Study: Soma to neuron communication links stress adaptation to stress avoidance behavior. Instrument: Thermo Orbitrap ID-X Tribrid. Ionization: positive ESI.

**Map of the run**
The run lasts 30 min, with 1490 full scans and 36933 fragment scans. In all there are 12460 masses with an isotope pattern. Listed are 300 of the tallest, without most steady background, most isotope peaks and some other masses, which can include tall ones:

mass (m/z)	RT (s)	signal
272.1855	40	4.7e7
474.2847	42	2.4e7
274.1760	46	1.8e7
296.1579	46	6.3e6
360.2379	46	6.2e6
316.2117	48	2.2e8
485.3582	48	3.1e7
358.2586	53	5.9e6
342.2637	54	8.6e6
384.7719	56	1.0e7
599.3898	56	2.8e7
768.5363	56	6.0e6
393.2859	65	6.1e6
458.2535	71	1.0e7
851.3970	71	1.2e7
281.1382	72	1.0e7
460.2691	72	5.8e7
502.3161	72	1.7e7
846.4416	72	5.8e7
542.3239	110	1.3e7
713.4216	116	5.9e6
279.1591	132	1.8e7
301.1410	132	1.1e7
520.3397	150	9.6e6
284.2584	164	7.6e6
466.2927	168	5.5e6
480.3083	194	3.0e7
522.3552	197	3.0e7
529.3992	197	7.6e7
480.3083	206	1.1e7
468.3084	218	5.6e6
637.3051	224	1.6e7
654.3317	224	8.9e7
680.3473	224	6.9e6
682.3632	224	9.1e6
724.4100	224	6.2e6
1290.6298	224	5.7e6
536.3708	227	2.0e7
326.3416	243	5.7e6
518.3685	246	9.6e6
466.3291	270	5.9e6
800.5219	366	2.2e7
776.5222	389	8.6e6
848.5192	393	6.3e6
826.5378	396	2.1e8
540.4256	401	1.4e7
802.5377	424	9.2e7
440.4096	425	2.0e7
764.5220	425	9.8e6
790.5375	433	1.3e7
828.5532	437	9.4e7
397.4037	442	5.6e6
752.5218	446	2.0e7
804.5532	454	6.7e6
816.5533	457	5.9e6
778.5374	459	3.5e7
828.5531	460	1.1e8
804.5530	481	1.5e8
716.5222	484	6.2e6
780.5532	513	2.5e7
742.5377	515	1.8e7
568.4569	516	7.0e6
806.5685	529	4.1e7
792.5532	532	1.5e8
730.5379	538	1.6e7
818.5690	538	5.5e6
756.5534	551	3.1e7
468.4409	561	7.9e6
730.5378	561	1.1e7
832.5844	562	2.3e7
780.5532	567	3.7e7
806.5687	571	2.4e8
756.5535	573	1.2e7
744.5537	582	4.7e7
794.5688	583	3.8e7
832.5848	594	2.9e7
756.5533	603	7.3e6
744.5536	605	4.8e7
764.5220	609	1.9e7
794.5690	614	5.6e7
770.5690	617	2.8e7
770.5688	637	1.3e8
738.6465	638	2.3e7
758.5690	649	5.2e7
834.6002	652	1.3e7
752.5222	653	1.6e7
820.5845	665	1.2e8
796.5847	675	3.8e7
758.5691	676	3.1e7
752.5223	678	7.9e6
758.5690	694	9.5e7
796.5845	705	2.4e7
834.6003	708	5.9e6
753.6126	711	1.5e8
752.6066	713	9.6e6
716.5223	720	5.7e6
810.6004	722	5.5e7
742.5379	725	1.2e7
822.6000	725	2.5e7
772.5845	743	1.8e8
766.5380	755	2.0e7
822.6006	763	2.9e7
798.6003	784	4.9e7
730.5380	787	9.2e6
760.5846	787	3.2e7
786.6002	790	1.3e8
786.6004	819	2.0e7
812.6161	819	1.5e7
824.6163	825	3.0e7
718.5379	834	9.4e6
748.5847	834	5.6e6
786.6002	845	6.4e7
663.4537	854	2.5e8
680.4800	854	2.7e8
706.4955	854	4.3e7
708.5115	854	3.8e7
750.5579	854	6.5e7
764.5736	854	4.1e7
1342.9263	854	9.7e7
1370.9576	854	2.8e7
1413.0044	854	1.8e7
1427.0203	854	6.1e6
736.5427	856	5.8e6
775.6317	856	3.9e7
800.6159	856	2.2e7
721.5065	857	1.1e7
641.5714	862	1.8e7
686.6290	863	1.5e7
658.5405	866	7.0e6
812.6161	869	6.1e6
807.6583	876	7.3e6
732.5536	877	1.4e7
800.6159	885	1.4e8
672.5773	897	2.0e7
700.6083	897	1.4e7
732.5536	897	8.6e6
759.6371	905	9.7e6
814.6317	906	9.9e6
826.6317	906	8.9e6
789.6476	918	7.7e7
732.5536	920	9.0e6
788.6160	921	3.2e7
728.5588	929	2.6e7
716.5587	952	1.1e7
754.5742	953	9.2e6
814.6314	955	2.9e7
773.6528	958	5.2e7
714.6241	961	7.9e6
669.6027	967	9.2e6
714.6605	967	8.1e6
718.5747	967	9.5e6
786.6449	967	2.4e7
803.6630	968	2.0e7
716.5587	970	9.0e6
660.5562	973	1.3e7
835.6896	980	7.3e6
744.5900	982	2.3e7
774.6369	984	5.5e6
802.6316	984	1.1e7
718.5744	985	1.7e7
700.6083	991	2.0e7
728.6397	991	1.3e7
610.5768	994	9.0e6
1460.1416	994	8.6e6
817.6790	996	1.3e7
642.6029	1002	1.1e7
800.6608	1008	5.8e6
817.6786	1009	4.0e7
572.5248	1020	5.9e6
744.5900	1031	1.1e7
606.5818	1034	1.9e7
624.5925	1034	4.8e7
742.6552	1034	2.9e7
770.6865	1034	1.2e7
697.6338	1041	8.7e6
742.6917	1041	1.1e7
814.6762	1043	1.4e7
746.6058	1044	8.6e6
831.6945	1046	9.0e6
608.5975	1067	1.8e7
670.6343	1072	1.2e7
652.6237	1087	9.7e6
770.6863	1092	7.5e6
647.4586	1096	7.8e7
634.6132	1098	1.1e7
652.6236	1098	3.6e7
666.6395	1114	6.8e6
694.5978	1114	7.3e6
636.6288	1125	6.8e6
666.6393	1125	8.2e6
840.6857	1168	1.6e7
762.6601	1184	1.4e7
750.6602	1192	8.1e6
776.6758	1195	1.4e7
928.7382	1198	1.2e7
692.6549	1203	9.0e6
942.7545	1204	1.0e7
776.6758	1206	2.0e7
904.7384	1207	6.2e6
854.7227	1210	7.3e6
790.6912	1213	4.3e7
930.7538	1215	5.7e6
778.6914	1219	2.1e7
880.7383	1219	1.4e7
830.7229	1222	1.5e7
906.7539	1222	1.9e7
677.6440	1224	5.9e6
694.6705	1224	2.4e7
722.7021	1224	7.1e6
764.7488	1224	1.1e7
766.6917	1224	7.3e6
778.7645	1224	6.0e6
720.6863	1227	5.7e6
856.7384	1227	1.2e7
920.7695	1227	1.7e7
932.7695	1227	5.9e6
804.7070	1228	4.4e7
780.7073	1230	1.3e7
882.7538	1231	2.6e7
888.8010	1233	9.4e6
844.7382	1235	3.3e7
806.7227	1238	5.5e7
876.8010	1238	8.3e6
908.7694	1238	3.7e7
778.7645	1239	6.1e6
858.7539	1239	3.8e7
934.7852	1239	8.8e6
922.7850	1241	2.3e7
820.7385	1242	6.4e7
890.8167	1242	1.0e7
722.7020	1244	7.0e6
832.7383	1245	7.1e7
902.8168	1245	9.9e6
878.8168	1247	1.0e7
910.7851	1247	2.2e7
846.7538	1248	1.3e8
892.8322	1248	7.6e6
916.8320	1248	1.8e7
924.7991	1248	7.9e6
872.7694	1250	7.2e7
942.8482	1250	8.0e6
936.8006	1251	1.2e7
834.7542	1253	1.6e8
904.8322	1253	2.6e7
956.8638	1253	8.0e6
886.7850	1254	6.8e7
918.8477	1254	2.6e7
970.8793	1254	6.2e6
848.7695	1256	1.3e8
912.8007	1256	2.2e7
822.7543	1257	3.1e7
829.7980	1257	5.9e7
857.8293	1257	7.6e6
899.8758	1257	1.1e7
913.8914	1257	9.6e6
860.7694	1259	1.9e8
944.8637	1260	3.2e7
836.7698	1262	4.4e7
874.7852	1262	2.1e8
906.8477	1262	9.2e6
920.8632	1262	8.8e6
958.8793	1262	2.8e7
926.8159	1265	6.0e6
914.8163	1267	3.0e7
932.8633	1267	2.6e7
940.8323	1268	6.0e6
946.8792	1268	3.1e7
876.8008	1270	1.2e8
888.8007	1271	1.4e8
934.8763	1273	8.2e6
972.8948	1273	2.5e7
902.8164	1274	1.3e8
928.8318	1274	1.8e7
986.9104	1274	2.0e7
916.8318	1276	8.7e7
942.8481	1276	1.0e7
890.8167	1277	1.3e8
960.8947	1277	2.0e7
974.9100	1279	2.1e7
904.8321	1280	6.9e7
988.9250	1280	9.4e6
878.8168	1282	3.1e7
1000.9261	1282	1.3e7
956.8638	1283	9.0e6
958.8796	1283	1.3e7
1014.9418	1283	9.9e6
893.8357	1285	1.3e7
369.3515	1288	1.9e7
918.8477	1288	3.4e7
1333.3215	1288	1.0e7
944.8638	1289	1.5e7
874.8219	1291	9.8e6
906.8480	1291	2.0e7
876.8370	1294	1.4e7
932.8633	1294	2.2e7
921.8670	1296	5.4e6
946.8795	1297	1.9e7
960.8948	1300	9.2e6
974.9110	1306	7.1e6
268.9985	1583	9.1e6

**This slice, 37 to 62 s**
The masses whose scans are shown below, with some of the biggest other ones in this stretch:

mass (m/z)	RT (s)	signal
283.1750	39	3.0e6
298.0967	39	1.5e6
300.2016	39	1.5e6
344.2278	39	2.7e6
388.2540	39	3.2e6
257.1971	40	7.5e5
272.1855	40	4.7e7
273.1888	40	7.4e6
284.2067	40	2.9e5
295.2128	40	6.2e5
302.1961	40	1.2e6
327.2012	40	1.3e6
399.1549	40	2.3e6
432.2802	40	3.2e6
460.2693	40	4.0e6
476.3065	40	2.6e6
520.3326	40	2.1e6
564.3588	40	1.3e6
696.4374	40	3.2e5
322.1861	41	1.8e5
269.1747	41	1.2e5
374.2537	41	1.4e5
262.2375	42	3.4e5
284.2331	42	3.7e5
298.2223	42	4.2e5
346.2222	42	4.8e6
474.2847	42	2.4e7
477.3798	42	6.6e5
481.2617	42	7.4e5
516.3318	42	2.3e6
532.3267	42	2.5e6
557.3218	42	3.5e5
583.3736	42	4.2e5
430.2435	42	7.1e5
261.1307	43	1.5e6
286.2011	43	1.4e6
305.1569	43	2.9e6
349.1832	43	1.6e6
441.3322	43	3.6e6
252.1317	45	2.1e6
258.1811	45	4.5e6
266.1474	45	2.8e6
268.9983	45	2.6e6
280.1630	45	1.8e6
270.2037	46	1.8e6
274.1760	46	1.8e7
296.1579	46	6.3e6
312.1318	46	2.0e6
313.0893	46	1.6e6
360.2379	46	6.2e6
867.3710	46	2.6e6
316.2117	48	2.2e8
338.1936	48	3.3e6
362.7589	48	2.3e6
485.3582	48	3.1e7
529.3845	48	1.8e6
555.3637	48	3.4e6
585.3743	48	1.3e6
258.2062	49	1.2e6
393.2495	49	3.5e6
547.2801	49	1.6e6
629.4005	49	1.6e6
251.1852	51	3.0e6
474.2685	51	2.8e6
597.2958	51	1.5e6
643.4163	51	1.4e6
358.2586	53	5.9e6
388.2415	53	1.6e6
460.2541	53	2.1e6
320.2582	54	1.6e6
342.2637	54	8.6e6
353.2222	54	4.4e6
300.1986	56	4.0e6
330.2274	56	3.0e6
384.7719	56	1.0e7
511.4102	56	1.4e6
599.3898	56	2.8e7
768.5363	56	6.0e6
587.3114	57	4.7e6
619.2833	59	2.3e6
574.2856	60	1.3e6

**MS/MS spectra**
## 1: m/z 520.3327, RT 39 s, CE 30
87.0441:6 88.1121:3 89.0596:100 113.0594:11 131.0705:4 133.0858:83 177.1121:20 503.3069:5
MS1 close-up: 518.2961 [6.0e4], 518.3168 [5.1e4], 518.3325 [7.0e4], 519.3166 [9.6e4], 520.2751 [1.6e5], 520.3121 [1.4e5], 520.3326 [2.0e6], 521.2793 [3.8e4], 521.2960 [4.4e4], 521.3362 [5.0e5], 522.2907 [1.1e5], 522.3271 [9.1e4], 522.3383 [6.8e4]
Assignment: Neutral formula C22H46O12 ([M+NH4]+); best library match undecaethylene glycol, SMILES OCCOCCOCCOCCOCCOCCOCCOCCOCCOCCOCCO.
Annotated peaks:
  87.0441 = C4H7O2+
  89.0596 = C4H9O2+ (*CCOCCO)
  131.0705 = C6H11O3+
  133.0858 = C6H13O3+ (*CCOCCOCCO)
  177.1121 = C8H17O4+ (*CCOCCOCCOCCO)
  503.3069 = C22H47O12+ (loss of NH3)

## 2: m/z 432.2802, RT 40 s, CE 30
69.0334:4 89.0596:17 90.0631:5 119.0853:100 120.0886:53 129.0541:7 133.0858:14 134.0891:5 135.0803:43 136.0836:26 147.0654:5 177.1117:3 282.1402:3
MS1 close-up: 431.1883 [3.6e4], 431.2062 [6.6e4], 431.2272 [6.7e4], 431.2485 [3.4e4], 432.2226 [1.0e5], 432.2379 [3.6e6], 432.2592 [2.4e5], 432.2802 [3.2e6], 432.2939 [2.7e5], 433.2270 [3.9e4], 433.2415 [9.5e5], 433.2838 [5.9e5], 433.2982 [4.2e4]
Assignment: [M+NH4]+ of C18H38O10, probably Nonaethylene glycol, OCCOCCOCCOCCOCCOCCOCCOCCOCCO. This scan alone may not settle the call. The spectrum may be mixed.
Ranked candidates for C18H38O10 [M+NH4]+:
  Nonaethylene glycol, OCCOCCOCCOCCOCCOCCOCCOCCOCCO, p=85%
  none of these, p=15%
Annotated peaks:
  69.0334 = C4H5O+
  89.0596 = C4H9O2+ (*CCOCCO)
  119.0853 = C9H11+
  129.0541 = C6H9O3+
  133.0858 = C6H13O3+ (*CCOCCOCCO)
  135.0803 = C9H11O+
  147.0654 = C6H11O4+

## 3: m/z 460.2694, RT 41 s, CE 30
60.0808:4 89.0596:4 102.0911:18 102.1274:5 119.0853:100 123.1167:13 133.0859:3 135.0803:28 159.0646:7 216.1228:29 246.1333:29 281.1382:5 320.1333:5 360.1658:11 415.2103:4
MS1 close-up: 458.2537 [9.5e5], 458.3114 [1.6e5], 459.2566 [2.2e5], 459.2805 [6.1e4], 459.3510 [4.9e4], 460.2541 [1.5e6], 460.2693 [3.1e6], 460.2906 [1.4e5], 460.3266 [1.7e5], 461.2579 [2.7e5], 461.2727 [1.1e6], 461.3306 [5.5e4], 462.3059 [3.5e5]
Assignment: Tentative formulas, best first: C26H38NO6+ 0.87. If C26H38NO6+: assigned ions: 415.2103 C24H31O6+, 281.1382 C15H21O5+, 246.1333 C11H20NO5+, 216.1228 C10H18NO4+, 159.0646 C7H11O4+, 135.0803 C9H11O+, 123.1167 C9H15+, 119.0853 C9H11+, 102.1274 C6H16N+, 102.0911 C5H12NO+, 60.0808 C3H10N+. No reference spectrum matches.

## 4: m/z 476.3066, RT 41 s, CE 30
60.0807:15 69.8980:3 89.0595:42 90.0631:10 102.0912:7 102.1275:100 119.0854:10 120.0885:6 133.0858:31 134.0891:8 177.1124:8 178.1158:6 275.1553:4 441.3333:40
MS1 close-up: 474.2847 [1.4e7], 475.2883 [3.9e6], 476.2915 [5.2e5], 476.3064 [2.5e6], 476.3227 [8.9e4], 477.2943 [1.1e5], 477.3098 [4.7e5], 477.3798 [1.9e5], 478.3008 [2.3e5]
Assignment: Tentative composition C20H46NO11+.
Annotated peaks:
  89.0595 = C4H9O2+
  119.0854 = C9H11+
  133.0858 = C6H13O3+
  177.1124 = C8H17O4+

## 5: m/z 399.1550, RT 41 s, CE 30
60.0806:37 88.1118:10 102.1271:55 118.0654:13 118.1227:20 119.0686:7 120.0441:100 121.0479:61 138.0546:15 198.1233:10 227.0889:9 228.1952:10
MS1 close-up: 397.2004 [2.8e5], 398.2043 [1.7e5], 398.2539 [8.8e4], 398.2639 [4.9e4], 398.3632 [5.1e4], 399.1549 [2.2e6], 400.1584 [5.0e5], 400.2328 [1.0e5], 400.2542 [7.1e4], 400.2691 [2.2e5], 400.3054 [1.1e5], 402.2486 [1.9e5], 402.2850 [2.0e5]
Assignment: [M+H]+ of C21H22N2O6; best candidate, uncertain: Nc1ccccc1C(=O)OCC1OC(n2ccc3ccccc32)C(O)C(O)C1O. This scan alone may not settle the call.
Ranked candidates for C21H22N2O6 [M+H]+:
  Nc1ccccc1C(=O)OCC1OC(n2ccc3ccccc32)C(O)C(O)C1O, p=60%
  none of these, p=40%
Annotated peaks:
  60.0806 = C3H10N+
  88.1118 = C5H14N+
  118.0654 = C8H8N+
  120.0441 = C7H6NO+
  138.0546 = C7H8NO2+

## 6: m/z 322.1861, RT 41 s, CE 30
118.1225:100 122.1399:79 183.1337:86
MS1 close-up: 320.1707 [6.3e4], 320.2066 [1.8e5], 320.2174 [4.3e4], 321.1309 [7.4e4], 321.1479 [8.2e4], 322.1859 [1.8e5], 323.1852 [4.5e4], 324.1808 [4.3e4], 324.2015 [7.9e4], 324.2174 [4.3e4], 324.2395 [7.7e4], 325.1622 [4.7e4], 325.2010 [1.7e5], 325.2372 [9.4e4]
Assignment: Tentative composition C14H28NO7+. This scan alone may not settle the call.

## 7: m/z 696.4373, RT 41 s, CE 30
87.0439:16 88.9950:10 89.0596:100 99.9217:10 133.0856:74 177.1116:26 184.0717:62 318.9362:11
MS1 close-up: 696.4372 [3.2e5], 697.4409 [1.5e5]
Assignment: Small ions: 133.0856 C6H13O3+, 89.0596 C4H9O2+, 87.0439 C4H7O2+. Commonly read as 133.0856 (polyethylene glycol unit), 89.0596 (polyethylene glycol unit), though other structures fit. Formula: undetermined. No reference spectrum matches.

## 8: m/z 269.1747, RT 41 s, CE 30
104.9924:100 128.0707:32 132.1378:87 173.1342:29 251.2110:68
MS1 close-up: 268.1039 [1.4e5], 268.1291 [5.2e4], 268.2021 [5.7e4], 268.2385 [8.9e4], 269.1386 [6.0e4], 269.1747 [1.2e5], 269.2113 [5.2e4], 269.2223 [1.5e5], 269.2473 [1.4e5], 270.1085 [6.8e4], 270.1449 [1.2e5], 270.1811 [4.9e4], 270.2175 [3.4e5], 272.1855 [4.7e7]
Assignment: Tentative composition C15H25O4+. This scan alone may not settle the call. The spectrum may be mixed.

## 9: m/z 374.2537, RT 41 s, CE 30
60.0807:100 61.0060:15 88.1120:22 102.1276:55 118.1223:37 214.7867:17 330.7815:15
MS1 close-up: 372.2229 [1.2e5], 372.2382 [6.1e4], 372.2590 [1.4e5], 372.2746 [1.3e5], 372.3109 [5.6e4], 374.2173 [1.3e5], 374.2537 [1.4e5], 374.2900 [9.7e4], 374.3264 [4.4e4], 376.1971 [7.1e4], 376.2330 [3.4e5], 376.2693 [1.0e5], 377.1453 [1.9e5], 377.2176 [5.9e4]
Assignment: Tentative composition C19H36NO6+. This scan alone may not settle the call. The spectrum may be mixed.
Ranked candidates for C19H35NO6 [M+H]+:
  Dodecanedioylcarnitine, C[N+](C)(C)C(CCC(=O)[O-])OC(=O)CCCCCCCCCCC(=O)O, p=11%
  none of these, p=89%
Annotated peaks:
  60.0807 = C3H10N+
  88.1120 = C5H14N+
  102.1276 = C6H16N+
  118.1223 = C6H16NO+

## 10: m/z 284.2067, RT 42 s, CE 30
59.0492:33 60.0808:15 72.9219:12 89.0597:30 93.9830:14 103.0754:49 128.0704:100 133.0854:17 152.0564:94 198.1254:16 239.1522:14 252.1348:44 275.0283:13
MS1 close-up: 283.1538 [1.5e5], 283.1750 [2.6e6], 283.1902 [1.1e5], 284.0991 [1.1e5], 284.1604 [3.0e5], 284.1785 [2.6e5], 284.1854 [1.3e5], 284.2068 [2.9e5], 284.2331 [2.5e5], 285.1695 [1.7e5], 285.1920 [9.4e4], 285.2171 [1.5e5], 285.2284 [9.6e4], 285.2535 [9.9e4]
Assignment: The ion is C12H30NO6+.
Annotated peaks:
  59.0492 = C3H7O+
  89.0597 = C4H9O2+
  103.0754 = C5H11O2+
  133.0854 = C6H13O3+

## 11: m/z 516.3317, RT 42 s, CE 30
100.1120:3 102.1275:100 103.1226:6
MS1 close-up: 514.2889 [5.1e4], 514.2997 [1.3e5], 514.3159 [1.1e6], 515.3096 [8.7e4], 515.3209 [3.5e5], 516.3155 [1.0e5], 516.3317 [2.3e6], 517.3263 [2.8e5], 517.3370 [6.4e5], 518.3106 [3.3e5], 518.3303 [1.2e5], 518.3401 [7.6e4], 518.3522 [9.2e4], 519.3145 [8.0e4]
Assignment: Small ions: 103.1226 C5H15N2+, 102.1275 C6H16N+. Formula: undetermined. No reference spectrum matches.

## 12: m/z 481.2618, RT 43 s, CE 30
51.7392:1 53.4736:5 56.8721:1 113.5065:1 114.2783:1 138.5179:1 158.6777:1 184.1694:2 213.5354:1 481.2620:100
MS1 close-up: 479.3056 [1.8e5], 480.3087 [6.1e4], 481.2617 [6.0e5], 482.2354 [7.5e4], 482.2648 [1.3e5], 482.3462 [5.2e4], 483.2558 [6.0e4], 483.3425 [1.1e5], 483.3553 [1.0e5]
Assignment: Tentative composition C20H42NaO11+. This ion alone may not settle the call.

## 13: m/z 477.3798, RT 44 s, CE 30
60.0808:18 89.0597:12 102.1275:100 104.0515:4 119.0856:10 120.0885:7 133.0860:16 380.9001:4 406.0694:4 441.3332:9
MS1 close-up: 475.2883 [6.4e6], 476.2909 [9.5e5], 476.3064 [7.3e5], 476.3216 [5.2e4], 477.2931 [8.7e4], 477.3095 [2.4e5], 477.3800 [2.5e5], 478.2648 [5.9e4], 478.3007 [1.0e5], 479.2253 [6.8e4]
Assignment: Small ions: 133.0860 C6H13O3+, 119.0856 C9H11+, 102.1275 C6H16N+, 89.0597 C4H9O2+, 60.0808 C3H10N+. Commonly read as 133.0860 (polyethylene glycol unit), though other structures fit. Formula: undetermined. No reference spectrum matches. The spectrum may be mixed.

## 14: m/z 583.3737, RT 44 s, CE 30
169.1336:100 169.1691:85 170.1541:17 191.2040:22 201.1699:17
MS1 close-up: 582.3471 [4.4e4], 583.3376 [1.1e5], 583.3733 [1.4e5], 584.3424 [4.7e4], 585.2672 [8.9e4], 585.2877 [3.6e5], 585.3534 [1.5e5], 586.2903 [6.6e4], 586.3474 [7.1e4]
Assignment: Small ions: 170.1541 C10H20NO+, 169.1336 C9H17N2O+. Formula: undetermined. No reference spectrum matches.

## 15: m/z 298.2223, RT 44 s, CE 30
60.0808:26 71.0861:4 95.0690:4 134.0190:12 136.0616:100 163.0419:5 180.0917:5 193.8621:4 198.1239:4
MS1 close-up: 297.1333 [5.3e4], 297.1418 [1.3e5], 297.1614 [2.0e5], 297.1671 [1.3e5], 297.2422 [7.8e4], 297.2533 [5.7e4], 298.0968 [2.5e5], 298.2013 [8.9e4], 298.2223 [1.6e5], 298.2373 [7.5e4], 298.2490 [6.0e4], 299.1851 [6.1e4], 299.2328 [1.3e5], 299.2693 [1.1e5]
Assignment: Small ions: 60.0808 C3H10N+. Formula: undetermined. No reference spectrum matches. The spectrum may be mixed.

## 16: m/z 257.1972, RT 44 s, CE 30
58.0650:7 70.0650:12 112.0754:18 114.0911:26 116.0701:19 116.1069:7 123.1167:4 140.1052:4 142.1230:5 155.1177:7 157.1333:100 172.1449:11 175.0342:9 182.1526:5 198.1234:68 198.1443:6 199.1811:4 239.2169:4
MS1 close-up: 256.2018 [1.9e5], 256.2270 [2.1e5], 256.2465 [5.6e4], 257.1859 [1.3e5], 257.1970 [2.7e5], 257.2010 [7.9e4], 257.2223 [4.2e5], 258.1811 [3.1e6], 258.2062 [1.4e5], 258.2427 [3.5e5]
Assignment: Likely formula C12H24N4O2 ([M+H]+, ion C12H25N4O2+). The spectrum may be mixed.
Annotated peaks:
  58.0650 = C3H8N+ (loss of C9H17N3O2)
  70.0650 = C4H8N+ (loss of C8H17N3O2)
  112.0754 = C6H10NO+ (loss of C6H15N3O)
  114.0911 = C6H12NO+ (loss of C6H13N3O)
  116.0701 = C5H10NO2+ (loss of C7H15N3)
  116.1069 = C6H14NO+ (loss of C6H11N3O)
  123.1167 = C9H15+ (loss of C3H10N4O2)
  142.1230 = C8H16NO+ (loss of C4H9N3O)
  155.1177 = C8H15N2O+ (loss of C4H10N2O)
  157.1333 = C8H17N2O+ (loss of C4H8N2O)
  172.1449 = C8H18N3O+ (loss of C4H7NO)
  198.1234 = C9H16N3O2+ (loss of C3H9N)
  199.1811 = C11H23N2O+ (loss of CH2N2O)

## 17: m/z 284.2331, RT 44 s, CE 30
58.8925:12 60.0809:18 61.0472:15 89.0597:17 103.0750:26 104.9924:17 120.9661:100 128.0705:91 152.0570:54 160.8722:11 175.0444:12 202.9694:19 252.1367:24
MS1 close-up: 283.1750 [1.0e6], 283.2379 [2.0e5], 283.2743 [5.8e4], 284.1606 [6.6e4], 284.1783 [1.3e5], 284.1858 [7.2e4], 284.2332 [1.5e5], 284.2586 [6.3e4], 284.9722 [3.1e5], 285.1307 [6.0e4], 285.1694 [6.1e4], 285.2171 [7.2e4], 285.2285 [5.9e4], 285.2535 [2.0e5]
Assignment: Small ions: 128.0705 C6H10NO2+, 103.0750 C5H11O2+, 89.0597 C4H9O2+, 60.0809 C3H10N+. Commonly read as 89.0597 (polyethylene glycol unit), though other structures fit. Formula: undetermined. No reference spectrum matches. The spectrum may be mixed.

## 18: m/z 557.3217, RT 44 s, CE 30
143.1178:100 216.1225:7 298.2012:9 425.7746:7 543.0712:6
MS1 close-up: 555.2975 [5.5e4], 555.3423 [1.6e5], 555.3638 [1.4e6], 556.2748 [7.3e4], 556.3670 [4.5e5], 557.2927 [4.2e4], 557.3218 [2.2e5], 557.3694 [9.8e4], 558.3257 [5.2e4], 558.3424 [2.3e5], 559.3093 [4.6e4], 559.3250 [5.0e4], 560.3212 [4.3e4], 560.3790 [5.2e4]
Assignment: Small ions: 143.1178 C7H15N2O+. Tentative formulas, best first: C31H45N2O7+ 0.43. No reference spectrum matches.

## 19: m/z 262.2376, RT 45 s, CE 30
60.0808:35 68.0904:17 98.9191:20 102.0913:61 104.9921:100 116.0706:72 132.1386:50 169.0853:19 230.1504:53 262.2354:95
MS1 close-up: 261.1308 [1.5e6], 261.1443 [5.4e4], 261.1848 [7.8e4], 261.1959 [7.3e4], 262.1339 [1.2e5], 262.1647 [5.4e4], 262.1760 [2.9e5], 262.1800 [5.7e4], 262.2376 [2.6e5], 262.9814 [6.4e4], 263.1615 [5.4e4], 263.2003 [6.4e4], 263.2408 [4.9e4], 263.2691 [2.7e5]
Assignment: Small ions: 102.0913 C5H12NO+, 60.0808 C3H10N+. Formula: undetermined. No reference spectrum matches. The spectrum may be mixed.

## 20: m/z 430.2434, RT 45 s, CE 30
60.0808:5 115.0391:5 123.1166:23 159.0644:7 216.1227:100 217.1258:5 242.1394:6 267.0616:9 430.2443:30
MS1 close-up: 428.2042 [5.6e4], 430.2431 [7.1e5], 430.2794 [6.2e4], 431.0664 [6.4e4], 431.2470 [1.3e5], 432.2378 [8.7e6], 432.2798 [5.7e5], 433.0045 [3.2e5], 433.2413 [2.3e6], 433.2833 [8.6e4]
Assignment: [M+H]+ of C21H35NO8, probably COC(=O)CCC(=O)OCCN1C(C)(C)CC(OC(=O)CCC(=O)OC)CC1(C)C.
Ranked candidates for C21H35NO8 [M+H]+:
  COC(=O)CCC(=O)OCCN1C(C)(C)CC(OC(=O)CCC(=O)OC)CC1(C)C, p=76%
  none of these, p=24%
Annotated peaks:
  60.0808 = C3H10N+
  115.0391 = C5H7O3+ (*C(=O)CCC(=O)OC)
  123.1166 = C9H15+
  159.0644 = C7H11O4+ (*CCOC(=O)CCC(=O)OC)
  216.1227 = C10H18NO4+
  430.2443 = C21H36NO8+ (precursor)

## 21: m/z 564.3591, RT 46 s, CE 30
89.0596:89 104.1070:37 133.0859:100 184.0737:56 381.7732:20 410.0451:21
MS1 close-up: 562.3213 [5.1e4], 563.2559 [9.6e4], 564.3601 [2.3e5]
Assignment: Small ions: 133.0859 C6H13O3+, 104.1070 C5H14NO+, 89.0596 C4H9O2+. Commonly read as 133.0859 (polyethylene glycol unit), 104.1070 (choline), 89.0596 (polyethylene glycol unit), though other structures fit. Formula: undetermined. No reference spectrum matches.

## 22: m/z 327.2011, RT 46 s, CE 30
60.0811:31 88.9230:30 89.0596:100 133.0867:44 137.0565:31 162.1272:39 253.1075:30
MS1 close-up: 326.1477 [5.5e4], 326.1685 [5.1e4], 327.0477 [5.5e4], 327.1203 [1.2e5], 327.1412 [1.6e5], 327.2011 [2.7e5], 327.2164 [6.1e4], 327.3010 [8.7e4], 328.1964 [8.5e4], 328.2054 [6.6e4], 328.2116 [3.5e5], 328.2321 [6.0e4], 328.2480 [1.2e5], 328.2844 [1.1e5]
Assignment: [M+H]+ of C14H30O8; best candidate, uncertain: heptaethylene glycol, OCCOCCOCCOCCOCCOCCOCCO. The spectrum may be mixed.

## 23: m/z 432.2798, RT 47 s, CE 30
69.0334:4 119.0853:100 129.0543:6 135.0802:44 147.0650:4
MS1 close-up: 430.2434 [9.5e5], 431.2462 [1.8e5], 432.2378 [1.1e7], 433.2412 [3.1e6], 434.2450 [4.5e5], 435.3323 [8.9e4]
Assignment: [M+NH4]+ of C18H38O10, probably Nonaethylene glycol, OCCOCCOCCOCCOCCOCCOCCOCCOCCO. This scan alone may not settle the call. The spectrum may be mixed.
Ranked candidates for C18H38O10 [M+NH4]+:
  Nonaethylene glycol, OCCOCCOCCOCCOCCOCCOCCOCCOCCO, p=85%
  none of these, p=15%
Annotated peaks:
  119.0853 = C9H11+
  129.0543 = C6H9O3+
  135.0802 = C9H11O+
  147.0650 = C6H11O4+

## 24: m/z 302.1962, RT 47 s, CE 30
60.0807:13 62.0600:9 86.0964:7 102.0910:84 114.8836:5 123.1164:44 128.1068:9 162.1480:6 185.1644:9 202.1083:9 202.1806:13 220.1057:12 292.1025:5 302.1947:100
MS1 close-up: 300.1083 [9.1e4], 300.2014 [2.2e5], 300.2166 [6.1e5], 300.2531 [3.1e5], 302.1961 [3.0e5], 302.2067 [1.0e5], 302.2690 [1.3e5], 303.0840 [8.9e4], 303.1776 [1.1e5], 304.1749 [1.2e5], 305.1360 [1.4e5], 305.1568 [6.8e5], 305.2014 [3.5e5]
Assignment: [M+H]+ of C15H27NO5; best candidate, uncertain: CC1(C)CC(OC(=O)CCC(=O)O)CC(C)(C)N1CCO.
Ranked candidates for C15H27NO5 [M+H]+:
  CC1(C)CC(OC(=O)CCC(=O)O)CC(C)(C)N1CCO, p=67%
  none of these, p=33%
Annotated peaks:
  60.0807 = C3H10N+
  62.0600 = C2H8NO+
  86.0964 = C5H12N+
  102.0910 = C5H12NO+
  123.1164 = C9H15+ (loss of C6H13NO5)
  128.1068 = C7H14NO+ (loss of C8H14O4)
  162.1480 = C8H20NO2+ (loss of C7H8O3)
  202.1806 = C11H24NO2+ (loss of C4H4O3)
  302.1947 = C15H28NO5+ (precursor)

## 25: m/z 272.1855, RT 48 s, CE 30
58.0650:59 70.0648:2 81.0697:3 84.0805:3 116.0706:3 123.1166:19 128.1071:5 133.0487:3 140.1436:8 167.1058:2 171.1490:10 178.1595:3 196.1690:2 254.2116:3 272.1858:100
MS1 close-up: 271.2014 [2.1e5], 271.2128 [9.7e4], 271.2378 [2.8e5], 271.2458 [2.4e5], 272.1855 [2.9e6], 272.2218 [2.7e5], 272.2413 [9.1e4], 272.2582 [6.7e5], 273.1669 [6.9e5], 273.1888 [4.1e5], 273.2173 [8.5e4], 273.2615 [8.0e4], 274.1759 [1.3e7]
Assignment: Likely formula C14H25NO4 ([M+H]+, ion C14H26NO4+).
Ranked candidates for C14H25NO4 [M+H]+:
  COC(=O)CCC(=O)OC1CC(C)(C)NC(C)(C)C1, p=25%
  CC1(C)CC(OC(=O)CCCC(=O)O)CC(C)(C)N1, p=23%
  CC(CC(=O)OC1CC(C)(C)NC(C)(C)C1)C(=O)O, p=4%
  none of these, p=48%
Annotated peaks:
  58.0650 = C3H8N+
  81.0697 = C6H9+ (loss of C8H17NO4)
  84.0805 = C5H10N+ (loss of C9H16O4)
  116.0706 = C5H10NO2+ (loss of C9H16O2)
  123.1166 = C9H15+ (loss of C5H11NO4)
  128.1071 = C7H14NO+ (loss of C7H12O3)
  133.0487 = C5H9O4+ (loss of C9H17N)
  140.1436 = C9H18N+ (loss of C5H8O4)
  178.1595 = C12H20N+ (loss of C2H6O4)
  272.1858 = C14H26NO4+ (precursor)

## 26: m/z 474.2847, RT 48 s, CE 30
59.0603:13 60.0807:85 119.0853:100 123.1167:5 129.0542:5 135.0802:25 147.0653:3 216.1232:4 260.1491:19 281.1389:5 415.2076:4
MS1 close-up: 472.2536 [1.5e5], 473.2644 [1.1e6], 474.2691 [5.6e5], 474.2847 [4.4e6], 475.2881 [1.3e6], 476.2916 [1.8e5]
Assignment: Tentative composition C27H40NO6+.
Annotated peaks:
  60.0807 = C3H10N+
  119.0853 = C9H11+
  123.1167 = C9H15+
  129.0542 = C6H9O3+
  135.0802 = C9H11O+
  260.1491 = C12H22NO5+

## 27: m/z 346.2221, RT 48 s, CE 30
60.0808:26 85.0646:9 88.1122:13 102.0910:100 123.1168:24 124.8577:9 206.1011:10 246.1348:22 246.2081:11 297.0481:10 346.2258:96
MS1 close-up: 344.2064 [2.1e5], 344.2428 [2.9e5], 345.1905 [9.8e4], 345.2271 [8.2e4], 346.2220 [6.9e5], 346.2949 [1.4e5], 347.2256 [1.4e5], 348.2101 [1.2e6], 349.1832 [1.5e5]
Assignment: Tentative formulas, best first: C17H32NO6+ 0.71. If C17H32NO6+: fragments: 206.1011 C8H16NO5+, 123.1168 C9H15+, 102.0910 C5H12NO+, 88.1122 C5H14N+, 85.0646 C5H9O+, 60.0808 C3H10N+. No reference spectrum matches.

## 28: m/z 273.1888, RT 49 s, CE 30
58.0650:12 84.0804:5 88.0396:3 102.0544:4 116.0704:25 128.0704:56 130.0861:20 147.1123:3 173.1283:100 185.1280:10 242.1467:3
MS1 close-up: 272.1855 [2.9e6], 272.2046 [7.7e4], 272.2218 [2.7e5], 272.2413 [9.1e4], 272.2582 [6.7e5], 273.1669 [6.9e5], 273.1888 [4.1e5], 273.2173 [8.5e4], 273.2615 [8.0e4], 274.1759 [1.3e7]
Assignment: Likely formula C14H25NO4 ([M+H]+, ion C14H26NO4+). The selected precursor is its M+1 isotope peak. The spectrum may be mixed.

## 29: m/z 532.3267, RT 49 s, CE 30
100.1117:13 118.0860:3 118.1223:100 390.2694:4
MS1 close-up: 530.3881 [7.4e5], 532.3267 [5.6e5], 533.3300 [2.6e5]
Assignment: Tentative composition C30H46NO7+. This ion alone may not settle the call.
Annotated peaks:
  100.1117 = C6H14N+
  118.1223 = C6H16NO+

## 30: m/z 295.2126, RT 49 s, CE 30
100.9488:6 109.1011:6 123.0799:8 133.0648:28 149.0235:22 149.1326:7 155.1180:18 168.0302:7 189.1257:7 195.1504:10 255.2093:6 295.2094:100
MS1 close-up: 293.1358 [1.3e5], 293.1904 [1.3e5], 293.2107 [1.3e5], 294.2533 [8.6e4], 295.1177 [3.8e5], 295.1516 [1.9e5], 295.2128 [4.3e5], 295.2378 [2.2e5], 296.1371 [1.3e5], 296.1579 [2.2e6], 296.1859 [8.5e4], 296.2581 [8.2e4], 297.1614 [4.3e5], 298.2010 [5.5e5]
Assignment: Small ions: 155.1180 C8H15N2O+, 149.1326 C11H17+, 109.1011 C8H13+. Formula: undetermined. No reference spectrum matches. The spectrum may be mixed.

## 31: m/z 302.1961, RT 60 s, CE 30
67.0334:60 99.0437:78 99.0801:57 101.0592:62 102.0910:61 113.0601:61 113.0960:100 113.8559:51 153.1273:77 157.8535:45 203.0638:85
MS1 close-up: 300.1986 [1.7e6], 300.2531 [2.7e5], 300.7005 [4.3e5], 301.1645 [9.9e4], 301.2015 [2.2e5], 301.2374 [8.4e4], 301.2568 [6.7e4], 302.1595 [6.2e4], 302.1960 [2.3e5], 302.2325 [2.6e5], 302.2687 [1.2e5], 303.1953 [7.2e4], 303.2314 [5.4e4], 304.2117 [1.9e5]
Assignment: Tentative composition C15H28NO5+. The spectrum may be mixed.
Annotated peaks:
  99.0437 = C5H7O2+
  99.0801 = C6H11O+
  101.0592 = C5H9O2+
  102.0910 = C5H12NO+
  113.0601 = C6H9O2+ (loss of C9H19NO3)
  113.0960 = C7H13O+ (loss of C8H15NO4)
  153.1273 = C10H17O+ (loss of C5H11NO4)

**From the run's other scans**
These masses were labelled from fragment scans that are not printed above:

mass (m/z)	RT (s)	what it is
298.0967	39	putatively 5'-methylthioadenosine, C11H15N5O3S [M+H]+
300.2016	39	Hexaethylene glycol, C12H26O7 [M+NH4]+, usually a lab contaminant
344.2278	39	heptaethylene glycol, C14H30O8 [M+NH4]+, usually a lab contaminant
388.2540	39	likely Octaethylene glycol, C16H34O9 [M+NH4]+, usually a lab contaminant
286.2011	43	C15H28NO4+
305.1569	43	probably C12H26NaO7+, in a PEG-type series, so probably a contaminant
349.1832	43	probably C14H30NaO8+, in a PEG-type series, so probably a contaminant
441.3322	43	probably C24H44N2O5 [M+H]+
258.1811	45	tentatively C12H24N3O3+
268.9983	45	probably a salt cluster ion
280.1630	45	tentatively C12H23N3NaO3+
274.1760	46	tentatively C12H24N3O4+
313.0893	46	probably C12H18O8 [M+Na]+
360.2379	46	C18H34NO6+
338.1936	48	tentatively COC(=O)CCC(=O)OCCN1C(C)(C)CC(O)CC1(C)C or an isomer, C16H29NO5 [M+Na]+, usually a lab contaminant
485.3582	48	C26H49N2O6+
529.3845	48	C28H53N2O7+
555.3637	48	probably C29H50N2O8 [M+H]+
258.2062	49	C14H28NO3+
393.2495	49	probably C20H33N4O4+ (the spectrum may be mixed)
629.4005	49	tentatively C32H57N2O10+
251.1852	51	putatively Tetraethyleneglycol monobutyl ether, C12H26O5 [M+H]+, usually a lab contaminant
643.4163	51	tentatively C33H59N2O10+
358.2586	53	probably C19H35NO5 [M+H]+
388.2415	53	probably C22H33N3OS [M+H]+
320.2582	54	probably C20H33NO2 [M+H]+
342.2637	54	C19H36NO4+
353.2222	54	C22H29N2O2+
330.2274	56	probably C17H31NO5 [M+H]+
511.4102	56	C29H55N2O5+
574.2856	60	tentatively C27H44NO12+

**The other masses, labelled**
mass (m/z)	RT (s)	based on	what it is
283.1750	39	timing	probably [M+H]+ of the molecule that gives 300.2016 (Hexaethylene glycol), usually a lab contaminant
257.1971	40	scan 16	probably C12H24N4O2 [M+H]+ (the spectrum may be mixed)
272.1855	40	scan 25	probably C14H25NO4 [M+H]+
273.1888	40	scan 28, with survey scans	probably an isotope peak of 272.1855
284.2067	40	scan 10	C12H30NO6+
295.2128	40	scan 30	unlabelled
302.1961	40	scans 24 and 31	tentatively CC1(C)CC(OC(=O)CCC(=O)O)CC(C)(C)N1CCO, C15H27NO5 [M+H]+, usually a lab contaminant
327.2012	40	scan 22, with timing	probably [M+H]+ of the molecule that gives 344.2278 (heptaethylene glycol), usually a lab contaminant
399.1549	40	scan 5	tentatively Nc1ccccc1C(=O)OCC1OC(n2ccc3ccccc32)C(O)C(O)C1O, C21H22N2O6 [M+H]+
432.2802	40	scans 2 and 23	likely Nonaethylene glycol, C18H38O10 [M+NH4]+ (the spectrum may be mixed), usually a lab contaminant
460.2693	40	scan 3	unlabelled
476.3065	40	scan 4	tentatively C20H46NO11+
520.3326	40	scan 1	putatively undecaethylene glycol, C22H46O12 [M+NH4]+, usually a lab contaminant
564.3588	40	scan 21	unlabelled
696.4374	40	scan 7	unlabelled
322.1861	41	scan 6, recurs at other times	tentatively C14H28NO7+ (perhaps background, or a peak's tail)
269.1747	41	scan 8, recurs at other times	tentatively C15H25O4+ (the spectrum may be mixed) (perhaps background, or a peak's tail)
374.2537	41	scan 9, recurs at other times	tentatively C19H36NO6+ (the spectrum may be mixed) (perhaps background, or a peak's tail)
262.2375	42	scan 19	unlabelled
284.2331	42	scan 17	unlabelled
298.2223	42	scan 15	unlabelled
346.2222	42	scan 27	unlabelled
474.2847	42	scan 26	tentatively C27H40NO6+
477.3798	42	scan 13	unlabelled
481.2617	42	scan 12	tentatively C20H42NaO11+, in a PEG-type series, so probably a contaminant
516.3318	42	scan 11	unlabelled
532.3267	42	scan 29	tentatively C30H46NO7+
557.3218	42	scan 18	unlabelled
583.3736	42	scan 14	unlabelled
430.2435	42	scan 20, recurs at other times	likely COC(=O)CCC(=O)OCCN1C(C)(C)CC(OC(=O)CCC(=O)OC)CC1(C)C, C21H35NO8 [M+H]+, usually a lab contaminant (perhaps background, or a peak's tail)
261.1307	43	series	likely a PEG-type polymer or detergent, one of a series with steps of C2H4O
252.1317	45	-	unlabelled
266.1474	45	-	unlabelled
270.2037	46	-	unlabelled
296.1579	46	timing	probably [M+Na]+ of the molecule that gives 274.1760 (tentatively C12H23N3O4)
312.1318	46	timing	probably [M+K]+ of the molecule that gives 274.1760 (tentatively C12H23N3O4)
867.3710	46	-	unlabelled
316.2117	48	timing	probably [M+H]+ of the molecule that gives 338.1936 (tentatively COC(=O)CCC(=O)OCCN1C(C)(C)CC(O)CC1(C)C or an isomer), usually a lab contaminant
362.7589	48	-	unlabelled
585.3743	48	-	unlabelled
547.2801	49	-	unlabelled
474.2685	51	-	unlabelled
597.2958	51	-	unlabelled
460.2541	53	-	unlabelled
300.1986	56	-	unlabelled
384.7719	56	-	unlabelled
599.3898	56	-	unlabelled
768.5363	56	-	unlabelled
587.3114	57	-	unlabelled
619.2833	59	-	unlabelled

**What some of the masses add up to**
- At 39 s, 2 masses probably come from one molecule, heptaethylene glycol (C14H30O8), usually a lab contaminant: 344.2278 [M+NH4]+ and 327.2012 [M+H]+.
- At 39 s, 2 masses probably come from one molecule, Hexaethylene glycol (C12H26O7), usually a lab contaminant: 300.2016 [M+NH4]+ and 283.1750 [M+H]+.
- At 46 s, 3 masses probably come from one molecule, C12H23N3O4: 274.1760 [M+H]+, 296.1579 [M+Na]+ and 312.1318 [M+K]+.
- At 48 s, 2 masses probably come from one molecule, tentatively COC(=O)CCC(=O)OCCN1C(C)(C)CC(O)CC1(C)C or an isomer (C16H29NO5), usually a lab contaminant: 338.1936 [M+Na]+ and 316.2117 [M+H]+.